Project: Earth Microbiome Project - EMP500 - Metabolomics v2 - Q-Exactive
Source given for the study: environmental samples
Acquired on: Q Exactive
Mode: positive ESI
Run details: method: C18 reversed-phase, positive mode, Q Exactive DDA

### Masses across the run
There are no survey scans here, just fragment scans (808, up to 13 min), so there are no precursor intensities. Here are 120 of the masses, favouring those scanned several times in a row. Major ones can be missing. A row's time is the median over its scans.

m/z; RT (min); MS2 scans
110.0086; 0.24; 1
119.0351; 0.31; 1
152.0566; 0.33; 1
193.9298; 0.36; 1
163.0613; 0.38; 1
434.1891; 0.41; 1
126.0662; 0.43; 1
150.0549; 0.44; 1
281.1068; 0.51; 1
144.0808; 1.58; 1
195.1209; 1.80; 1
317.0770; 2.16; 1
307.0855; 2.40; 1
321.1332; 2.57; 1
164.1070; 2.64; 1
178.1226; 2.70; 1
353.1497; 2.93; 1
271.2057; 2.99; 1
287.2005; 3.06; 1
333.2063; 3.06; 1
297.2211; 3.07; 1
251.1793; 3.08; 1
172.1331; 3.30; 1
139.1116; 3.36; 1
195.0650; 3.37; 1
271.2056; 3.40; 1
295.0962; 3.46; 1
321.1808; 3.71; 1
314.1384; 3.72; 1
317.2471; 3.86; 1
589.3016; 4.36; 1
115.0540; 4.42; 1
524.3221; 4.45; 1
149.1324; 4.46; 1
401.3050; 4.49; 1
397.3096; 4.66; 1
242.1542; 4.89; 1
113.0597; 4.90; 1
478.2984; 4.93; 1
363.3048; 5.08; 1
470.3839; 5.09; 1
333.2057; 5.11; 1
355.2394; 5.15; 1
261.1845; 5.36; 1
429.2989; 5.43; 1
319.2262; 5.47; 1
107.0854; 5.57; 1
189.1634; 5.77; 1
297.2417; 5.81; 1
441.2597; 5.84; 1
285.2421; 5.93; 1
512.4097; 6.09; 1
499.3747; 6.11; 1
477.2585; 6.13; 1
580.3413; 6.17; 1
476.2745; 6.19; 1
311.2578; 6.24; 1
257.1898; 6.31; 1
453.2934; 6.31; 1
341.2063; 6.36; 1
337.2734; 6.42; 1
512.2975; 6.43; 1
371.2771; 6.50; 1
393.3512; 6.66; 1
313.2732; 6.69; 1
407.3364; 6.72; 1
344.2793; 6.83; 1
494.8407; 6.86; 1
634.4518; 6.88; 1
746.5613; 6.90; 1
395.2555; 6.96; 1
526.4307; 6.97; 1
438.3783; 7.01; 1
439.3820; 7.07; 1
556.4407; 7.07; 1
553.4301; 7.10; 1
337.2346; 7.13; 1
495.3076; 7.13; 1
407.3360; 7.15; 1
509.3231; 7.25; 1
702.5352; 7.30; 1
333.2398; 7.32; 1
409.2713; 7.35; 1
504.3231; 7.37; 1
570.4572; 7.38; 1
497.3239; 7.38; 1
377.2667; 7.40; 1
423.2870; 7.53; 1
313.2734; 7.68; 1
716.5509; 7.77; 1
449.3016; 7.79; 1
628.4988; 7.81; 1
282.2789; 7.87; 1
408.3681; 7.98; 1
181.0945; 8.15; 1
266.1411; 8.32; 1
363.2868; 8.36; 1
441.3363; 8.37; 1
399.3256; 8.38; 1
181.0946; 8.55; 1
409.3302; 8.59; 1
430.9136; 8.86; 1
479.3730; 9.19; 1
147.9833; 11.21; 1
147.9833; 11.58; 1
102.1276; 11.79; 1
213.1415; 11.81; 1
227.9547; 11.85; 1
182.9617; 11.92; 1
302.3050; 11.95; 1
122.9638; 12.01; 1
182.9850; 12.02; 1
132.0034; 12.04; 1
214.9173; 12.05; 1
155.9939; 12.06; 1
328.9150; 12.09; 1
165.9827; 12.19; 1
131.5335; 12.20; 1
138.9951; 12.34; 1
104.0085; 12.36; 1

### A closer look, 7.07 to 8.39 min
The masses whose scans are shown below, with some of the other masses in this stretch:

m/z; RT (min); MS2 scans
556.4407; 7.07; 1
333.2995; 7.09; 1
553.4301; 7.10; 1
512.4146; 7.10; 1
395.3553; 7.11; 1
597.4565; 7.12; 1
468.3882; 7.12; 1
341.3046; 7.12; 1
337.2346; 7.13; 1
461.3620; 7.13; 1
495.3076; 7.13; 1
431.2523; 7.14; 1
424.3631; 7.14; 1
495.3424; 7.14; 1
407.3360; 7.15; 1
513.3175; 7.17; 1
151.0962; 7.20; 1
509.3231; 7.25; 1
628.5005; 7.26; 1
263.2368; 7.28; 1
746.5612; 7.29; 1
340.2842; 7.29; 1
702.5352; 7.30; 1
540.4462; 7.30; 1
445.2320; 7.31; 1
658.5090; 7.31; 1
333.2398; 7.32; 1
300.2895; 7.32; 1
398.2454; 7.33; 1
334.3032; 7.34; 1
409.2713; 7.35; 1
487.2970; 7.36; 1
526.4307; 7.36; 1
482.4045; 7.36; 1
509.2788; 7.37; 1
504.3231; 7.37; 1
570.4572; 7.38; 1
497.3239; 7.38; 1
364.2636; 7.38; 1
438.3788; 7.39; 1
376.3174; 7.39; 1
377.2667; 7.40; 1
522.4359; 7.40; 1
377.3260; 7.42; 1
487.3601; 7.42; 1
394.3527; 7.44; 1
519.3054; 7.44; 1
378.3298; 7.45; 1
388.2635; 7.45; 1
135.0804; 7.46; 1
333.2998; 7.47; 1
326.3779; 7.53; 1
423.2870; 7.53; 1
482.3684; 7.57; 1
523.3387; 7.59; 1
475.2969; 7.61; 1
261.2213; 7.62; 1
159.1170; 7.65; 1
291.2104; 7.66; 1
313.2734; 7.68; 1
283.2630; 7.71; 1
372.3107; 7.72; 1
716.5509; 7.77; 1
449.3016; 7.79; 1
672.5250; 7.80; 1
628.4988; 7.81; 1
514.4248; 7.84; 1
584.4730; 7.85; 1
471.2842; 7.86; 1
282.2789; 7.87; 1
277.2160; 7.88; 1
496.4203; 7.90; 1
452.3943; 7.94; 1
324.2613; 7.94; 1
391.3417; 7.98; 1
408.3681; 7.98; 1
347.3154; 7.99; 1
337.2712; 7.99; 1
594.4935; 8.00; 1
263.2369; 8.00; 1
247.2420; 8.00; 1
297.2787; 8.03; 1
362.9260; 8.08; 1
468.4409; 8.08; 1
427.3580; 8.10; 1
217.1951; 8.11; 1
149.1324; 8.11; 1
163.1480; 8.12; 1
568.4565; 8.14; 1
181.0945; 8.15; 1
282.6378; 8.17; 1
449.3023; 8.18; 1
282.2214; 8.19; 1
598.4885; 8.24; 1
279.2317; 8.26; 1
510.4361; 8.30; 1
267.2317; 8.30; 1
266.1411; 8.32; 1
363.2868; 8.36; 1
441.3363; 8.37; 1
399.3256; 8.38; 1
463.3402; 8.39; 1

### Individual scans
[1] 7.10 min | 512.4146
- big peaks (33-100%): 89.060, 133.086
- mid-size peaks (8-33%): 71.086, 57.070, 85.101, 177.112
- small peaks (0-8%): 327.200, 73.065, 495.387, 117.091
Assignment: Tentatively Dodecylheptaglycol, CCCCCCCCCCCCOCCOCCOCCOCCOCCOCCOCCO or a related isomer (C26H54O8, [M+NH4]+). Likely class: Organooxygen compounds.
Annotated peaks: 57.070 = C4H9+; 71.086 = C5H11+; 73.065 = C4H9O+; 85.101 = C6H13+; 89.060 = C4H9O2+; 117.091 = C6H13O2+; 133.086 = C6H13O3+; 177.112 = C8H17O4+; 327.200 = C14H31O8+

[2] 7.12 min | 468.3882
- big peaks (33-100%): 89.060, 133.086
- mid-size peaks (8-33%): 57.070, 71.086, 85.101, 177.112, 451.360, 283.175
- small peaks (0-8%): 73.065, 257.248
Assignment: Tentatively Hexaethylene glycol monododecyl ether, CCCCCCCCCCCCOCCOCCOCCOCCOCCOCCO or a related isomer (C24H50O7, [M+NH4]+).
Annotated peaks: 57.070 = C4H9+; 71.086 = C5H11+; 73.065 = C4H9O+; 85.101 = C6H13+; 257.248 = C16H33O2+; 283.175 = C12H27O7+

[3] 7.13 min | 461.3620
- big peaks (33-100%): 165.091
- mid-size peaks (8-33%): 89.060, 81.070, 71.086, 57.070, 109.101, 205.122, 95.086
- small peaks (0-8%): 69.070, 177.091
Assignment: C29H49O4+; most likely C29H48O4 as [M+H]+. No structure assigned.
Annotated peaks: 57.070 = C4H9+; 69.070 = C5H9+; 71.086 = C5H11+; 81.070 = C6H9+; 95.086 = C7H11+; 109.101 = C8H13+; 165.091 = C10H13O2+; 177.091 = C11H13O2+; 205.122 = C13H17O2+

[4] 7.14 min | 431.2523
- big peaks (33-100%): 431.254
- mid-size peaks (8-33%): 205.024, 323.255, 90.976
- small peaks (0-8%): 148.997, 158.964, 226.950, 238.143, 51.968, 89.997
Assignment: Ion formula probably C20H41NaO6P+. This scan alone may not settle the call.
Annotated peaks: 148.997 = C2H7NaO4P+; 205.024 = C5H11NaO5P+; 323.255 = C18H36NaO3+; 431.254 = C20H41NaO6P+ (precursor)

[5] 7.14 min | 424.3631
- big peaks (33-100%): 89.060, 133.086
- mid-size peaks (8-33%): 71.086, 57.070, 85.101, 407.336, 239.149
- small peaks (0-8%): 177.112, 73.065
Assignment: Tentatively Laureth-5, CCCCCCCCCCCCOCCOCCOCCOCCOCCO or a related isomer (C22H46O6, [M+NH4]+).
Annotated peaks: 57.070 = C4H9+; 71.086 = C5H11+; 73.065 = C4H9O+; 85.101 = C6H13+; 239.149 = C10H23O6+; 407.336 = C22H47O6+

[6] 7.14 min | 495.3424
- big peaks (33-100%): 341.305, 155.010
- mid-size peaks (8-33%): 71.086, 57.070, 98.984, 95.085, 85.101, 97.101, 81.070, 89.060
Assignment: Likely the lipid LPA 22:0 (C25H51O7P, [M+H]+).
Annotated peaks: 57.070 = C4H9+; 71.086 = C5H11+; 81.070 = C6H9+; 85.101 = C6H13+; 95.085 = C7H11+; 97.101 = C7H13+; 98.984 = H4O4P+; 155.010 = C3H8O5P+; 341.305 = C21H41O3+

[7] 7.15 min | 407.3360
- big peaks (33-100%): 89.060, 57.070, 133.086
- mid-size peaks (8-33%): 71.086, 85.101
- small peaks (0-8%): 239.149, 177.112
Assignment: Elutes with scan 5, and together they fit one molecule, C22H46O6, as [M+NH4]+ there and [M+H]+ here. [M+H]+, C22H46O6, CCCCCCCCCCCCOCCOCCOCCOCCOCCO, Laureth-5 [level 2] Branching and double-bond position are not determined by this spectrum.
Annotated peaks: 57.070 = C4H9+; 71.086 = C5H11+; 85.101 = C6H13+; 239.149 = C10H23O6+

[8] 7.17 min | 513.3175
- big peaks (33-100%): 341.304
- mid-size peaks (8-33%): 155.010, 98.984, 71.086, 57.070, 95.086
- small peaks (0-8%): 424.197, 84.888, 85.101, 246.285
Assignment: Tentatively the lipid LPG 18:0 (C24H49O9P, [M+H]+).
Annotated peaks: 57.070 = C4H9+; 71.086 = C5H11+; 85.101 = C6H13+; 95.086 = C7H11+; 98.984 = H4O4P+; 155.010 = C3H8O5P+; 341.304 = C21H41O3+

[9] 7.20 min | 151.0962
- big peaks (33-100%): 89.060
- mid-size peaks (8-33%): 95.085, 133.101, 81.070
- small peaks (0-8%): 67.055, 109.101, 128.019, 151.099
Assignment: [M+H]+ of C6H14O4; best candidate, uncertain: Triethylene glycol, OCCOCCOCCO.
Possible structures for C6H14O4 [M+H]+ (probability): Triethylene glycol, OCCOCCOCCO, p=60%; something else, p=40%
Annotated peaks: 67.055 = C5H7+; 89.060 = C4H9O2+

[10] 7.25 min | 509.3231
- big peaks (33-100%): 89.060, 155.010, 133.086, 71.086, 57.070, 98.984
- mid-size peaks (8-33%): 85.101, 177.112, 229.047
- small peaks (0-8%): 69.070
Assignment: Tentatively the lipid LPG O-19:2 (C25H49O8P, [M+H]+). This scan alone may not settle the call.
Annotated peaks: 57.070 = C4H9+; 69.070 = C5H9+; 71.086 = C5H11+; 85.101 = C6H13+; 89.060 = C4H9O2+; 98.984 = H4O4P+; 133.086 = C6H13O3+; 155.010 = C3H8O5P+; 177.112 = C8H17O4+; 229.047 = C6H14O7P+

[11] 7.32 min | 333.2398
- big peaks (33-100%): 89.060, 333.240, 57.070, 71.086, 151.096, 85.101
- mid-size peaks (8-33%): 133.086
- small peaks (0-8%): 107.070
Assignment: Low-mass fragments fit 151.096 C6H15O4+, 133.086 C6H13O3+, 107.070 C4H11O3+, 89.060 C4H9O2+, 85.101 C6H13+, 71.086 C5H11+, 57.070 C4H9+. Commonly read as 133.086 (polyethylene glycol unit), 89.060 (polyethylene glycol unit), though other structures fit.

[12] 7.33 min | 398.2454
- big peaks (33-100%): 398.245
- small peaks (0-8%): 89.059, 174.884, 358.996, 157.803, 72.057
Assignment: Ion formula probably C21H37NO4P+.

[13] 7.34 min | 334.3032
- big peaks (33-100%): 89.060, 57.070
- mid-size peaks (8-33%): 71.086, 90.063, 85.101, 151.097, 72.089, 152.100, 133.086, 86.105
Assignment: Low-mass fragments fit 133.086 C6H13O3+, 89.060 C4H9O2+, 85.101 C6H13+, 71.086 C5H11+, 57.070 C4H9+. Commonly read as 89.060 (polyethylene glycol unit), though other structures fit.

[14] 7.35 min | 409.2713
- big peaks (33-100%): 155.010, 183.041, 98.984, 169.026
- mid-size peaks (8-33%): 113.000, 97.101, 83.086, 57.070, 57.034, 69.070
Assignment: Ion formula probably C20H42O6P+.
Annotated peaks: 57.034 = C3H5O+; 57.070 = C4H9+; 69.070 = C5H9+; 83.086 = C6H11+; 97.101 = C7H13+; 98.984 = H4O4P+; 113.000 = CH6O4P+; 155.010 = C3H8O5P+; 169.026 = C4H10O5P+; 183.041 = C5H12O5P+

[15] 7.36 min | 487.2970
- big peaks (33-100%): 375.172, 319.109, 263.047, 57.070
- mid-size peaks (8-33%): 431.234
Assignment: [M+H]+ of C29H43O4P; best candidate, uncertain: CC(C)(C)c1cc2c(c(C(C)(C)C)c1)OP(=O)(O)Oc1c(cc(C(C)(C)C)cc1C(C)(C)C)C2. Likely class: Organic phosphoric acids and derivatives.
Possible structures for C29H43O4P [M+H]+ (probability): CC(C)(C)c1cc2c(c(C(C)(C)C)c1)OP(=O)(O)Oc1c(cc(C(C)(C)C)cc1C(C)(C)C)C2, p=54%; CC(C)(C)c1ccc2c(C(C)(C)C)c1Cc1c(C(C)(C)C)ccc(c1C(C)(C)C)OP(=O)(O)O2, p=4%; COP1(=O)Oc2c(cc(C(C)(C)C)cc2C(C)(C)C)-c2cc(C(C)(C)C)cc(C(C)(C)C)c2O1, p=4%; CC(C)(C)c1cc2c(c(C(C)(C)C)c1)Cc1c(cc(C(C)(C)C)cc1C(C)(C)C)OP(=O)(O)O2, p=4%; something else, p=34%
Annotated peaks: 57.070 = C4H9+; 263.047 = C13H12O4P+; 319.109 = C17H20O4P+; 375.172 = C21H28O4P+; 431.234 = C25H36O4P+

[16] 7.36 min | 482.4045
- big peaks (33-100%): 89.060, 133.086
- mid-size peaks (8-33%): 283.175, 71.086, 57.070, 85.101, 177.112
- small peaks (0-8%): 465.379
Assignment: C25H56NO7+; most likely C25H52O7 as [M+NH4]+. No structure assigned.
Possible structures for C25H52O7 [M+NH4]+ (probability): CCCCCCCCCCCCCOCCOCCOCCOCCOCCOCCO, p=28%; CCCCCCCCCCCC(C)OCCOCCOCCOCCOCCOCCO (in silico), p=6%; something else, p=66%
Annotated peaks: 57.070 = C4H9+; 71.086 = C5H11+; 85.101 = C6H13+; 283.175 = C12H27O7+; 465.379 = C25H53O7+

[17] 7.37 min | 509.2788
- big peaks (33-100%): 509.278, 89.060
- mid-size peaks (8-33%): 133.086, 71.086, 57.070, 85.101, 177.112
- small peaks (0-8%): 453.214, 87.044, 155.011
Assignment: Comes out with scan 15, and the two masses fit one molecule, C29H43O4P, as [M+H]+ there and [M+Na]+ here. The ion is then C29H43NaO4P+.

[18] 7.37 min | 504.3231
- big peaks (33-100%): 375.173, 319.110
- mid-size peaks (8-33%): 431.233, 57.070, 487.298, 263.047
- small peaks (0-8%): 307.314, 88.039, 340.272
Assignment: Elutes with scan 15, and the two masses fit one molecule, C29H43O4P, as [M+H]+ there and [M+NH4]+ here. [M+NH4]+ of C29H43O4P; best candidate, uncertain: CC(C)(C)c1cc2c(c(C(C)(C)C)c1)OP(=O)(O)Oc1c(cc(C(C)(C)C)cc1C(C)(C)C)C2.
Possible structures for C29H43O4P [M+NH4]+ (probability): CC(C)(C)c1cc2c(c(C(C)(C)C)c1)OP(=O)(O)Oc1c(cc(C(C)(C)C)cc1C(C)(C)C)C2, p=62%; something else, p=38%
Annotated peaks: 57.070 = C4H9+; 263.047 = C13H12O4P+; 319.110 = C17H20O4P+; 375.173 = C21H28O4P+; 431.233 = C25H36O4P+; 487.298 = C29H44O4P+

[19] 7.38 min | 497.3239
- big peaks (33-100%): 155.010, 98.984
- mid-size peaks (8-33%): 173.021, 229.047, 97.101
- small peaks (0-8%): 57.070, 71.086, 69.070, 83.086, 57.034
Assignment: [M+H]+ of LPG O-18:1, C24H49O8P.
Annotated peaks: 57.034 = C3H5O+; 57.070 = C4H9+; 69.070 = C5H9+; 71.086 = C5H11+; 83.086 = C6H11+; 97.101 = C7H13+; 98.984 = H4O4P+; 155.010 = C3H8O5P+; 173.021 = C3H10O6P+; 229.047 = C6H14O7P+

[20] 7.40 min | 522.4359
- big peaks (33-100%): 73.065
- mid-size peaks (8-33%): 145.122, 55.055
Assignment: Ion formula probably C28H60NO7+. Another ion of the same compound would help confirm this.
Annotated peaks: 55.055 = C4H7+; 73.065 = C4H9O+; 145.122 = C8H17O2+

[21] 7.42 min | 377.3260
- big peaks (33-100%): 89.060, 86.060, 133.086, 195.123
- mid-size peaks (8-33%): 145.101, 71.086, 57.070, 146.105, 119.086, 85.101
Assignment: Tentatively 2-[2-[2-(2-tridecoxyethoxy)ethoxy]ethoxy]ethanol, CCCCCCCCCCCCCOCCOCCOCCOCCO or a related isomer (C21H44O5, [M+H]+).
Annotated peaks: 57.070 = C4H9+; 71.086 = C5H11+; 85.101 = C6H13+; 119.086 = C9H11+; 145.101 = C11H13+; 195.123 = C8H19O5+

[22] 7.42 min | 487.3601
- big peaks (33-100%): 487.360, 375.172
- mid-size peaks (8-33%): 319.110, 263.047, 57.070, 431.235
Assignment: Comes out with scan 16, and together they fit one molecule, C25H52O7, as [M+NH4]+ there and [M+Na]+ here. So this ion is probably C25H52NaO7+.

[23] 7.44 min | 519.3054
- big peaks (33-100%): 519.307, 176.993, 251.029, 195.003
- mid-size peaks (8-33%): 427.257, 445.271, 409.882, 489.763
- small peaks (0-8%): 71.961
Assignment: Appears at about the same time as scan 19, and the two masses fit one molecule, C24H49O8P, as [M+H]+ there and [M+Na]+ here. Tentatively the lipid LPG O-18:1 (C24H49O8P, [M+Na]+).
Annotated peaks: 176.993 = C3H7NaO5P+; 195.003 = C3H9NaO6P+; 251.029 = C6H13NaO7P+; 427.257 = C21H41NaO5P+; 445.271 = C23H42O6P+; 519.307 = C24H49NaO8P+ (precursor)

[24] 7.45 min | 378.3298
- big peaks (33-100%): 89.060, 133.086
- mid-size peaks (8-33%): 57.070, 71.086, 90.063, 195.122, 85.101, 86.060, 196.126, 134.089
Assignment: C21H45O5+; most likely C21H44O5 as [M+H]+. No structure assigned. Likely class: Organooxygen compounds. What was isolated is the M+1 isotope of that ion.

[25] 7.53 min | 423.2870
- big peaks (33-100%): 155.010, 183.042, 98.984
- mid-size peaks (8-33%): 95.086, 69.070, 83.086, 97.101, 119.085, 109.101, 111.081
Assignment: Likely the lipid LPA O-18:1 (C21H43O6P, [M+H]+).
Annotated peaks: 69.070 = C5H9+; 83.086 = C6H11+; 95.086 = C7H11+; 97.101 = C7H13+; 98.984 = H4O4P+; 109.101 = C8H13+; 111.081 = C7H11O+; 119.085 = C9H11+; 155.010 = C3H8O5P+; 183.042 = C5H12O5P+

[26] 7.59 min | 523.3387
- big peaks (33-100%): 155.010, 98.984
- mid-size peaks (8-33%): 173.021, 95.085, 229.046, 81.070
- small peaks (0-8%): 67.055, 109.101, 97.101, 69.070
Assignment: Ion formula probably C26H52O8P+. Likely class: Glycerophospholipids.
Annotated peaks: 67.055 = C5H7+; 69.070 = C5H9+; 81.070 = C6H9+; 95.085 = C7H11+; 97.101 = C7H13+; 98.984 = H4O4P+; 109.101 = C8H13+; 155.010 = C3H8O5P+; 173.021 = C3H10O6P+; 229.046 = C6H14O7P+

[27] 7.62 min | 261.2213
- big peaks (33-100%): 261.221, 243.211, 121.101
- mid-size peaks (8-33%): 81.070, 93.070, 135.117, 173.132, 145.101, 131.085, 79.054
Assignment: Tentatively the lipid FA 18:3 (C18H30O2, [M+H-H2O]+).
Annotated peaks: 79.054 = C6H7+; 81.070 = C6H9+; 93.070 = C7H9+; 121.101 = C9H13+; 131.085 = C10H11+; 135.117 = C10H15+; 145.101 = C11H13+; 173.132 = C13H17+; 243.211 = C18H27+; 261.221 = C18H29O+ (precursor)

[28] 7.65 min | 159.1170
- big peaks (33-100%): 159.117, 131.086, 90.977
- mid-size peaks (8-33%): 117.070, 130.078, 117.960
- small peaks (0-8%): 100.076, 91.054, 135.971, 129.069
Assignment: The ion is C12H15+. This scan alone may not settle the call.
Annotated peaks: 91.054 = C7H7+; 117.070 = C9H9+; 129.069 = C10H9+; 130.078 = C10H10+•; 131.086 = C10H11+; 159.117 = C12H15+ (precursor)

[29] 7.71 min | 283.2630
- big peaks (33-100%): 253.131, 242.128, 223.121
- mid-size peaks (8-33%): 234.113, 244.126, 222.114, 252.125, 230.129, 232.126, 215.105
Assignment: The ion is C18H35O2+. This scan alone may not settle the call. Much of the strong signal is not assigned to this ion.

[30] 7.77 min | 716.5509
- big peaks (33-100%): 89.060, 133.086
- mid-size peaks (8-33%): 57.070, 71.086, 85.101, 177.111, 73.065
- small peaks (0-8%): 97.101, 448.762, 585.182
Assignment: Tentatively CCCCCCCCCCCCCCOCCOCCOCCOCCOCCOCCOCCOCCOCCOCCOCCO or a related isomer (C36H74O12, [M+NH4]+).
Annotated peaks: 57.070 = C4H9+; 71.086 = C5H11+; 73.065 = C4H9O+; 85.101 = C6H13+; 89.060 = C4H9O2+; 97.101 = C7H13+; 133.086 = C6H13O3+; 177.111 = C8H17O4+

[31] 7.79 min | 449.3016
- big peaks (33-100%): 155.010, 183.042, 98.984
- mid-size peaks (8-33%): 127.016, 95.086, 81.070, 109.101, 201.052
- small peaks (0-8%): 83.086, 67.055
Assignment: Tentatively the lipid LPA O-20:2 (C23H45O6P, [M+H]+).
Annotated peaks: 67.055 = C5H7+; 81.070 = C6H9+; 83.086 = C6H11+; 95.086 = C7H11+; 98.984 = H4O4P+; 109.101 = C8H13+; 127.016 = C2H8O4P+; 155.010 = C3H8O5P+; 183.042 = C5H12O5P+; 201.052 = C5H14O6P+

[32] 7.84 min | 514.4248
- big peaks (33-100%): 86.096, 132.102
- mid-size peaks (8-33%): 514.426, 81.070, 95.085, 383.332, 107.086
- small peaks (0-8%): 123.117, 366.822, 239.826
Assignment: Ion formula probably C33H56NO3+.
Annotated peaks: 81.070 = C6H9+; 86.096 = C5H12N+; 95.085 = C7H11+; 107.086 = C8H11+; 123.117 = C9H15+; 132.102 = C6H14NO2+; 514.426 = C33H56NO3+ (precursor)

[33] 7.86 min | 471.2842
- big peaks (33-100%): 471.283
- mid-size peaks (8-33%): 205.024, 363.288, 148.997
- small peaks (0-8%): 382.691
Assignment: Elutes with scan 31, and together they fit one molecule, C23H45O6P, as [M+H]+ there and [M+Na]+ here. The ion is then C23H45NaO6P+.
Possible structures for C23H45O6P [M+Na]+ (probability): CCCCCCCCC=CCCCCCCCC1OCC(COP(=O)(OC)OC)O1, p=6%; CCCCCCCCC=CCCCCCCCC1OCC(COP(=O)(O)OCC)O1 (in silico), p=4%; something else, p=90%
Annotated peaks: 148.997 = C2H7NaO4P+; 205.024 = C5H11NaO5P+; 363.288 = C21H40NaO3+; 471.283 = C23H45NaO6P+ (precursor)

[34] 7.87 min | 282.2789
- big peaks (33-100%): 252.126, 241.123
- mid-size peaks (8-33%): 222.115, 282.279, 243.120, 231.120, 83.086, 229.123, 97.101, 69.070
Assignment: Ion formula probably C18H36NO+. Much of the strong signal is not assigned to this ion.

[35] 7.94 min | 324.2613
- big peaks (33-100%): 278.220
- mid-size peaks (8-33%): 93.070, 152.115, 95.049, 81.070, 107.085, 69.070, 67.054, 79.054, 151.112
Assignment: Ion formula probably C20H35O3+. What was isolated is the M+1 isotope of that ion.

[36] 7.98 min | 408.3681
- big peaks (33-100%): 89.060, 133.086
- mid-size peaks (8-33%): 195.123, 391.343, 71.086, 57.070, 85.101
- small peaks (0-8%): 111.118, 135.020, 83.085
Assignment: Tentatively 2-[2-[2-(2-tetradecoxyethoxy)ethoxy]ethoxy]ethanol, CCCCCCCCCCCCCCOCCOCCOCCOCCO or a related isomer (C22H46O5, [M+NH4]+).
Annotated peaks: 57.070 = C4H9+; 71.086 = C5H11+; 83.085 = C6H11+; 85.101 = C6H13+; 111.118 = C8H15+; 195.123 = C8H19O5+; 391.343 = C22H47O5+

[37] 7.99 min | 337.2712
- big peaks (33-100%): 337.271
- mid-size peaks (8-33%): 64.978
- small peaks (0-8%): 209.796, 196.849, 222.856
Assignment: The ion is C19H38NaO3+. Another ion of the same compound would help confirm this.

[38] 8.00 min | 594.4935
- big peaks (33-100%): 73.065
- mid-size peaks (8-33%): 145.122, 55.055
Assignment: Ion formula probably C32H68NO8+.
Possible structures for C32H64O8 [M+NH4]+ (probability): 1,6,11,16,21,26,31,36-octaoxacyclotetracontane, C1CCOCCCCOCCCCOCCCCOCCCCOCCCCOCCCCOCCCCOC1, p=32%; something else, p=68%
Annotated peaks: 55.055 = C4H7+; 73.065 = C4H9O+; 145.122 = C8H17O2+

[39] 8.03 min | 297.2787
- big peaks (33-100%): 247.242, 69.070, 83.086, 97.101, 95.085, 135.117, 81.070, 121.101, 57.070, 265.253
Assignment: Tentatively the lipid FA 18:1 methyl ester (C19H36O2, [M+H]+).
Annotated peaks: 57.070 = C4H9+; 69.070 = C5H9+; 81.070 = C6H9+; 83.086 = C6H11+; 95.085 = C7H11+; 97.101 = C7H13+; 121.101 = C9H13+; 135.117 = C10H15+; 247.242 = C18H31+; 265.253 = C18H33O+

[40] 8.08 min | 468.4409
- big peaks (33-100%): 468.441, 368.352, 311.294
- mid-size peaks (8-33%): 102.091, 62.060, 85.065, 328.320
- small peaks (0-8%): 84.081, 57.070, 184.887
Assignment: Likely CCCCCCCCCCCCCCCCCC(=O)OCCN1C(C)(C)CC(O)CC1(C)C or a close isomer (C29H57NO3, [M+H]+). Likely class: Fatty Acyls.
Annotated peaks: 57.070 = C4H9+; 62.060 = C2H8NO+; 84.081 = C5H10N+; 85.065 = C5H9O+; 102.091 = C5H12NO+; 311.294 = C20H39O2+; 328.320 = C20H42NO2+; 368.352 = C23H46NO2+; 468.441 = C29H58NO3+ (precursor)

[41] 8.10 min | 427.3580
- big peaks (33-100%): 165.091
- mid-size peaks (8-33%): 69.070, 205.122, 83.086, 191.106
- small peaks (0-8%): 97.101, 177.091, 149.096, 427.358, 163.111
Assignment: C29H47O2+; most likely C29H46O2 as [M+H]+. No structure assigned.
Possible structures for C29H46O2 [M+H]+ (probability): CC(C)=CCCC(C)=CCCC(C)CCCC1(C)CCc2c(C)c(O)c(C)c(C)c2O1, p=49%; something else, p=51%
Annotated peaks: 69.070 = C5H9+; 83.086 = C6H11+; 97.101 = C7H13+; 149.096 = C10H13O+; 163.111 = C11H15O+; 165.091 = C10H13O2+; 177.091 = C11H13O2+; 191.106 = C12H15O2+; 205.122 = C13H17O2+; 427.358 = C29H47O2+ (precursor)

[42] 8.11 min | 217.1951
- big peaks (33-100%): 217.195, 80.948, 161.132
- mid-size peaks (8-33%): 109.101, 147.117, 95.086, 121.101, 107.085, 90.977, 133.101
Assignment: The ion is C16H25+.
Annotated peaks: 95.086 = C7H11+; 107.085 = C8H11+; 109.101 = C8H13+; 121.101 = C9H13+; 133.101 = C10H13+; 147.117 = C11H15+; 161.132 = C12H17+; 217.195 = C16H25+ (precursor)

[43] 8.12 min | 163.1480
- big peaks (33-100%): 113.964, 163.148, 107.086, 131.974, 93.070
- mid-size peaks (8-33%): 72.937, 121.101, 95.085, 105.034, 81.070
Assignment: The ion is C12H19+.
Annotated peaks: 81.070 = C6H9+; 93.070 = C7H9+; 95.085 = C7H11+; 107.086 = C8H11+; 121.101 = C9H13+; 163.148 = C12H19+ (precursor)

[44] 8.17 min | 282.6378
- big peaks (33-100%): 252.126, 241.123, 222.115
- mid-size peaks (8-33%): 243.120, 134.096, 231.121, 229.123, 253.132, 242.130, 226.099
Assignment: Unknown.

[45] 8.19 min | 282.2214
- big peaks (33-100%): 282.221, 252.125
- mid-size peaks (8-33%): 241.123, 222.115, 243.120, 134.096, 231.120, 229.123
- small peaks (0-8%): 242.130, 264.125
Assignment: The ion is C20H28N+. This scan alone may not settle the call. Much of the strong signal is not assigned to this ion.

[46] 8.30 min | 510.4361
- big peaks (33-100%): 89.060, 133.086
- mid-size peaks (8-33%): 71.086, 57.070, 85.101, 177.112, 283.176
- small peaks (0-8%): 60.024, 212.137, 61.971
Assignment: Tentatively CCCCCCCCCCCCCCCOCCOCCOCCOCCOCCOCCO or a related isomer (C27H56O7, [M+NH4]+).
Possible structures for C27H56O7 [M+NH4]+ (probability): CCCCCCCCCCCCCCCOCCOCCOCCOCCOCCOCCO, p=38%; something else, p=62%
Annotated peaks: 57.070 = C4H9+; 71.086 = C5H11+; 85.101 = C6H13+; 283.176 = C12H27O7+

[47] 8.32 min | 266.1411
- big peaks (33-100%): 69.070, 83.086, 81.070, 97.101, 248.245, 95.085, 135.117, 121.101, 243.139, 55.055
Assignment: Ranked ion formulas (unconfirmed): C14H21ClN3+, score 0.10. Low-mass fragments fit 135.117 C10H15+, 121.101 C9H13+, 97.101 C7H13+, 95.085 C7H11+, 83.086 C6H11+, 81.070 C6H9+, 69.070 C5H9+, 55.055 C4H7+.

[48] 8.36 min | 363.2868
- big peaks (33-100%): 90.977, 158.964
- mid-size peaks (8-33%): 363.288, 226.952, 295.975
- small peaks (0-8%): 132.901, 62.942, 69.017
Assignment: The ion is C21H40NaO3+. Another ion of the same compound would help confirm this. Much of the strong signal is not assigned to this ion.

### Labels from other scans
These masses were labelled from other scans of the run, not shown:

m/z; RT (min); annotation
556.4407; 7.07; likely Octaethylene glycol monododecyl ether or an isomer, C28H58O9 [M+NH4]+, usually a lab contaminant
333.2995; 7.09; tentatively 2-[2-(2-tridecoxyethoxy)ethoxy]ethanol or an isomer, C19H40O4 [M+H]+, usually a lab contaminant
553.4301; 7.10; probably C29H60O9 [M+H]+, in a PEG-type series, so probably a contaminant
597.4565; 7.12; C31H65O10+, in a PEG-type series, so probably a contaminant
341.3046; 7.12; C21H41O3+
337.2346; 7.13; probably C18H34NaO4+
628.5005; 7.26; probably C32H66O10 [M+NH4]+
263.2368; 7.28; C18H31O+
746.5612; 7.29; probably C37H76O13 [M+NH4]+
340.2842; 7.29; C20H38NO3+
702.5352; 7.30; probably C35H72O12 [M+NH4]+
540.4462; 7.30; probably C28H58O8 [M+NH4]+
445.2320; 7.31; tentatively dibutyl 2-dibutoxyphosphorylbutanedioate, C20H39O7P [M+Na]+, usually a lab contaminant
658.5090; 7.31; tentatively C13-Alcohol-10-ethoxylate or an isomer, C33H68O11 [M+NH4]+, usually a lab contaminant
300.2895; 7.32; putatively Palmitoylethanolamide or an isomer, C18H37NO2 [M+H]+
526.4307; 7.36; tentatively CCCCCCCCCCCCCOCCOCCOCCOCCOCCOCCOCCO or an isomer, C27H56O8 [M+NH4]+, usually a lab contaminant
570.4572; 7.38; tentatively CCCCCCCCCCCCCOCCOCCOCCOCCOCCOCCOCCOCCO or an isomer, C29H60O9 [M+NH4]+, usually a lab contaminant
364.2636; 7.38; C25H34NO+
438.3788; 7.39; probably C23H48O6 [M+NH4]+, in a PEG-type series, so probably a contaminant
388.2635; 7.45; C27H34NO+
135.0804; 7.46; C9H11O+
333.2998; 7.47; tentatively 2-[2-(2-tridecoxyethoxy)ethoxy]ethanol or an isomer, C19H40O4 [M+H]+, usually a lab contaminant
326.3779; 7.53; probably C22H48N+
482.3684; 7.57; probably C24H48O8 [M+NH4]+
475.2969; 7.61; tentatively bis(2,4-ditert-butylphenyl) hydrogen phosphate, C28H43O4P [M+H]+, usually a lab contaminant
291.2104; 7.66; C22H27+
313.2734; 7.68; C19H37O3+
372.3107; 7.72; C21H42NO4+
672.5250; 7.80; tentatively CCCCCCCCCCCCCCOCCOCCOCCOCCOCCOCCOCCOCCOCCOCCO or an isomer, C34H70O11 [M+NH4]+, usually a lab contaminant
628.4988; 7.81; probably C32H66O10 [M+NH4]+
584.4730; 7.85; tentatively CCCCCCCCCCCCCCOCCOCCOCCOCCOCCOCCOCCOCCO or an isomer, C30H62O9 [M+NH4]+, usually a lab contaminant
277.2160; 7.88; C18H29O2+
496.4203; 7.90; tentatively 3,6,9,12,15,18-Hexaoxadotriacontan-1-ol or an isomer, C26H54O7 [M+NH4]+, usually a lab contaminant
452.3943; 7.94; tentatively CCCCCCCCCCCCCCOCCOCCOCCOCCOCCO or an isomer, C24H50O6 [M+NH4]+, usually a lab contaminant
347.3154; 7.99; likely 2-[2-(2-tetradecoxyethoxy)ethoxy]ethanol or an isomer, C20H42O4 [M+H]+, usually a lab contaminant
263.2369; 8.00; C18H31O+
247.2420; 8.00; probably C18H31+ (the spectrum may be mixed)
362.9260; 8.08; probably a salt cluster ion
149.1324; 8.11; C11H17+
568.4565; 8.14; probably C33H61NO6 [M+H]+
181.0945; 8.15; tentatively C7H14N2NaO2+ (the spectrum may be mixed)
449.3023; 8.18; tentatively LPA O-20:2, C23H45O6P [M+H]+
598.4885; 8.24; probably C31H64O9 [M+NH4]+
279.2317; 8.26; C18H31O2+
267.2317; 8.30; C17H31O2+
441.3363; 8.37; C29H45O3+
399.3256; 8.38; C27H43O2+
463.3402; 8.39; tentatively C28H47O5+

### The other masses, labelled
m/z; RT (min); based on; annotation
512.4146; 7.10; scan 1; tentatively Dodecylheptaglycol or an isomer, C26H54O8 [M+NH4]+, usually a lab contaminant
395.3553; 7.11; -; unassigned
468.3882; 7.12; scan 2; tentatively Hexaethylene glycol monododecyl ether or an isomer, C24H50O7 [M+NH4]+, usually a lab contaminant
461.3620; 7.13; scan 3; probably C29H48O4 [M+H]+
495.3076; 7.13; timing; probably [M+H-H2O]+ of the molecule that gives 513.3175 (tentatively LPG 18:0)
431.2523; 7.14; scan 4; tentatively C20H41NaO6P+
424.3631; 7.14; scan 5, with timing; probably [M+NH4]+ of the molecule that gives 407.3360 (putatively Laureth-5 or an isomer), usually a lab contaminant
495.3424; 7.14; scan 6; likely LPA 22:0, C25H51O7P [M+H]+
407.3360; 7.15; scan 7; putatively Laureth-5 or an isomer, C22H46O6 [M+H]+, usually a lab contaminant
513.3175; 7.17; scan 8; tentatively LPG 18:0, C24H49O9P [M+H]+
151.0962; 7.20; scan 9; tentatively Triethylene glycol, C6H14O4 [M+H]+, usually a lab contaminant
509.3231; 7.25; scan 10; tentatively LPG O-19:2, C25H49O8P [M+H]+
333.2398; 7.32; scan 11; unassigned
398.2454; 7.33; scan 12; tentatively C21H37NO4P+
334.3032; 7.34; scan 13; unassigned
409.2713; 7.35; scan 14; tentatively C20H42O6P+
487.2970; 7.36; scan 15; tentatively CC(C)(C)c1cc2c(c(C(C)(C)C)c1)OP(=O)(O)Oc1c(cc(C(C)(C)C)cc1C(C)(C)C)C2, C29H43O4P [M+H]+, usually a lab contaminant
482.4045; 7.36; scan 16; probably C25H52O7 [M+NH4]+, in a PEG-type series, so probably a contaminant
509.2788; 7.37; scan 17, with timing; probably [M+Na]+ of the molecule that gives 487.2970 (C29H43O4P), usually a lab contaminant
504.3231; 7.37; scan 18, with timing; probably [M+NH4]+ of the molecule that gives 487.2970 (C29H43O4P), usually a lab contaminant
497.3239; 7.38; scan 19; LPG O-18:1, C24H49O8P [M+H]+
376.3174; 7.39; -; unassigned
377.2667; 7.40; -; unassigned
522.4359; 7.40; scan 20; tentatively C28H60NO7+
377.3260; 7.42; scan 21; tentatively 2-[2-[2-(2-tridecoxyethoxy)ethoxy]ethoxy]ethanol or an isomer, C21H44O5 [M+H]+, usually a lab contaminant
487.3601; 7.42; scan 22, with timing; probably [M+Na]+ of the molecule that gives 482.4045 (C25H52O7), in a PEG-type series, so probably a contaminant
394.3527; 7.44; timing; probably [M+NH4]+ of the molecule that gives 377.3260 (C21H44O5), usually a lab contaminant
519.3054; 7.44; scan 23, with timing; probably [M+Na]+ of the molecule that gives 497.3239 (LPG O-18:1)
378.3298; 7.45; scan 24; perhaps an isotope peak of C21H45O5+
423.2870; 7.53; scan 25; likely LPA O-18:1, C21H43O6P [M+H]+
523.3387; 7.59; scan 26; tentatively C26H52O8P+
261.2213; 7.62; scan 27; tentatively FA 18:3, C18H30O2 [M+H-H2O]+
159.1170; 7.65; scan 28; probably C12H15+
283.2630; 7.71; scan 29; probably C18H35O2+ (the spectrum may be mixed)
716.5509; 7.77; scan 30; tentatively CCCCCCCCCCCCCCOCCOCCOCCOCCOCCOCCOCCOCCOCCOCCOCCO or an isomer, C36H74O12 [M+NH4]+, usually a lab contaminant
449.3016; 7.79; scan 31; tentatively LPA O-20:2, C23H45O6P [M+H]+
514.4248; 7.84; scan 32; tentatively C33H56NO3+
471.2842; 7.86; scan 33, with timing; probably [M+Na]+ of the molecule that gives 449.3016 (tentatively LPA O-20:2)
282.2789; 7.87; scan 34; tentatively C18H36NO+ (the spectrum may be mixed)
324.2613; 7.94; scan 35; perhaps an isotope peak of C20H35O3+
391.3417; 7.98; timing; probably [M+H]+ of the molecule that gives 408.3681 (C22H46O5), usually a lab contaminant
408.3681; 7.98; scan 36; tentatively 2-[2-[2-(2-tetradecoxyethoxy)ethoxy]ethoxy]ethanol or an isomer, C22H46O5 [M+NH4]+, usually a lab contaminant
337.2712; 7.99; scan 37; probably C19H38NaO3+
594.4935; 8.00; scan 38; tentatively C32H68NO8+
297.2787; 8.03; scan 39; tentatively FA 18:1 methyl ester, C19H36O2 [M+H]+
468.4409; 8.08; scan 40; likely CCCCCCCCCCCCCCCCCC(=O)OCCN1C(C)(C)CC(O)CC1(C)C or an isomer, C29H57NO3 [M+H]+, usually a lab contaminant
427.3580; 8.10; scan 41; probably C29H46O2 [M+H]+
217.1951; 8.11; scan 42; C16H25+
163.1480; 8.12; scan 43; C12H19+
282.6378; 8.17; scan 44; unassigned
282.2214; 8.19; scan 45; probably C20H28N+ (the spectrum may be mixed)
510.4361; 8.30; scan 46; tentatively CCCCCCCCCCCCCCCOCCOCCOCCOCCOCCOCCO or an isomer, C27H56O7 [M+NH4]+, usually a lab contaminant
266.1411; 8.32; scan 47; unassigned
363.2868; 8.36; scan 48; probably C21H40NaO3+ (the spectrum may be mixed)

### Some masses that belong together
- At 7.15 min, 2 masses probably come from one molecule, putatively Laureth-5 or an isomer (C22H46O6), usually a lab contaminant: 407.3360 [M+H]+ and 424.3631 [M+NH4]+.
- At 7.17 min, 2 masses probably come from one molecule, tentatively LPG 18:0 (C24H49O9P): 513.3175 [M+H]+ and 495.3076 [M+H-H2O]+.
- At 7.36 min, 3 masses probably come from one molecule, tentatively CC(C)(C)c1cc2c(c(C(C)(C)C)c1)OP(=O)(O)Oc1c(cc(C(C)(C)C)cc1C(C)(C)C)C2 (C29H43O4P), usually a lab contaminant: 487.2970 [M+H]+, 509.2788 [M+Na]+ and 504.3231 [M+NH4]+.
- At 7.36 min, 2 masses probably come from one molecule, C25H52O7, in a PEG-type series, so probably a contaminant: 482.4045 [M+NH4]+ and 487.3601 [M+Na]+.
- At 7.38 min, 2 masses probably come from one molecule, LPG O-18:1 (C24H49O8P): 497.3239 [M+H]+ and 519.3054 [M+Na]+.
- At 7.42 min, 2 masses probably come from one molecule, tentatively 2-[2-[2-(2-tridecoxyethoxy)ethoxy]ethoxy]ethanol or an isomer (C21H44O5), usually a lab contaminant: 377.3260 [M+H]+ and 394.3527 [M+NH4]+.
- At 7.79 min, 2 masses probably come from one molecule, tentatively LPA O-20:2 (C23H45O6P): 449.3016 [M+H]+ and 471.2842 [M+Na]+.
- At 7.98 min, 2 masses probably come from one molecule, tentatively 2-[2-[2-(2-tetradecoxyethoxy)ethoxy]ethoxy]ethanol or an isomer (C22H46O5), usually a lab contaminant: 408.3681 [M+NH4]+ and 391.3417 [M+H]+.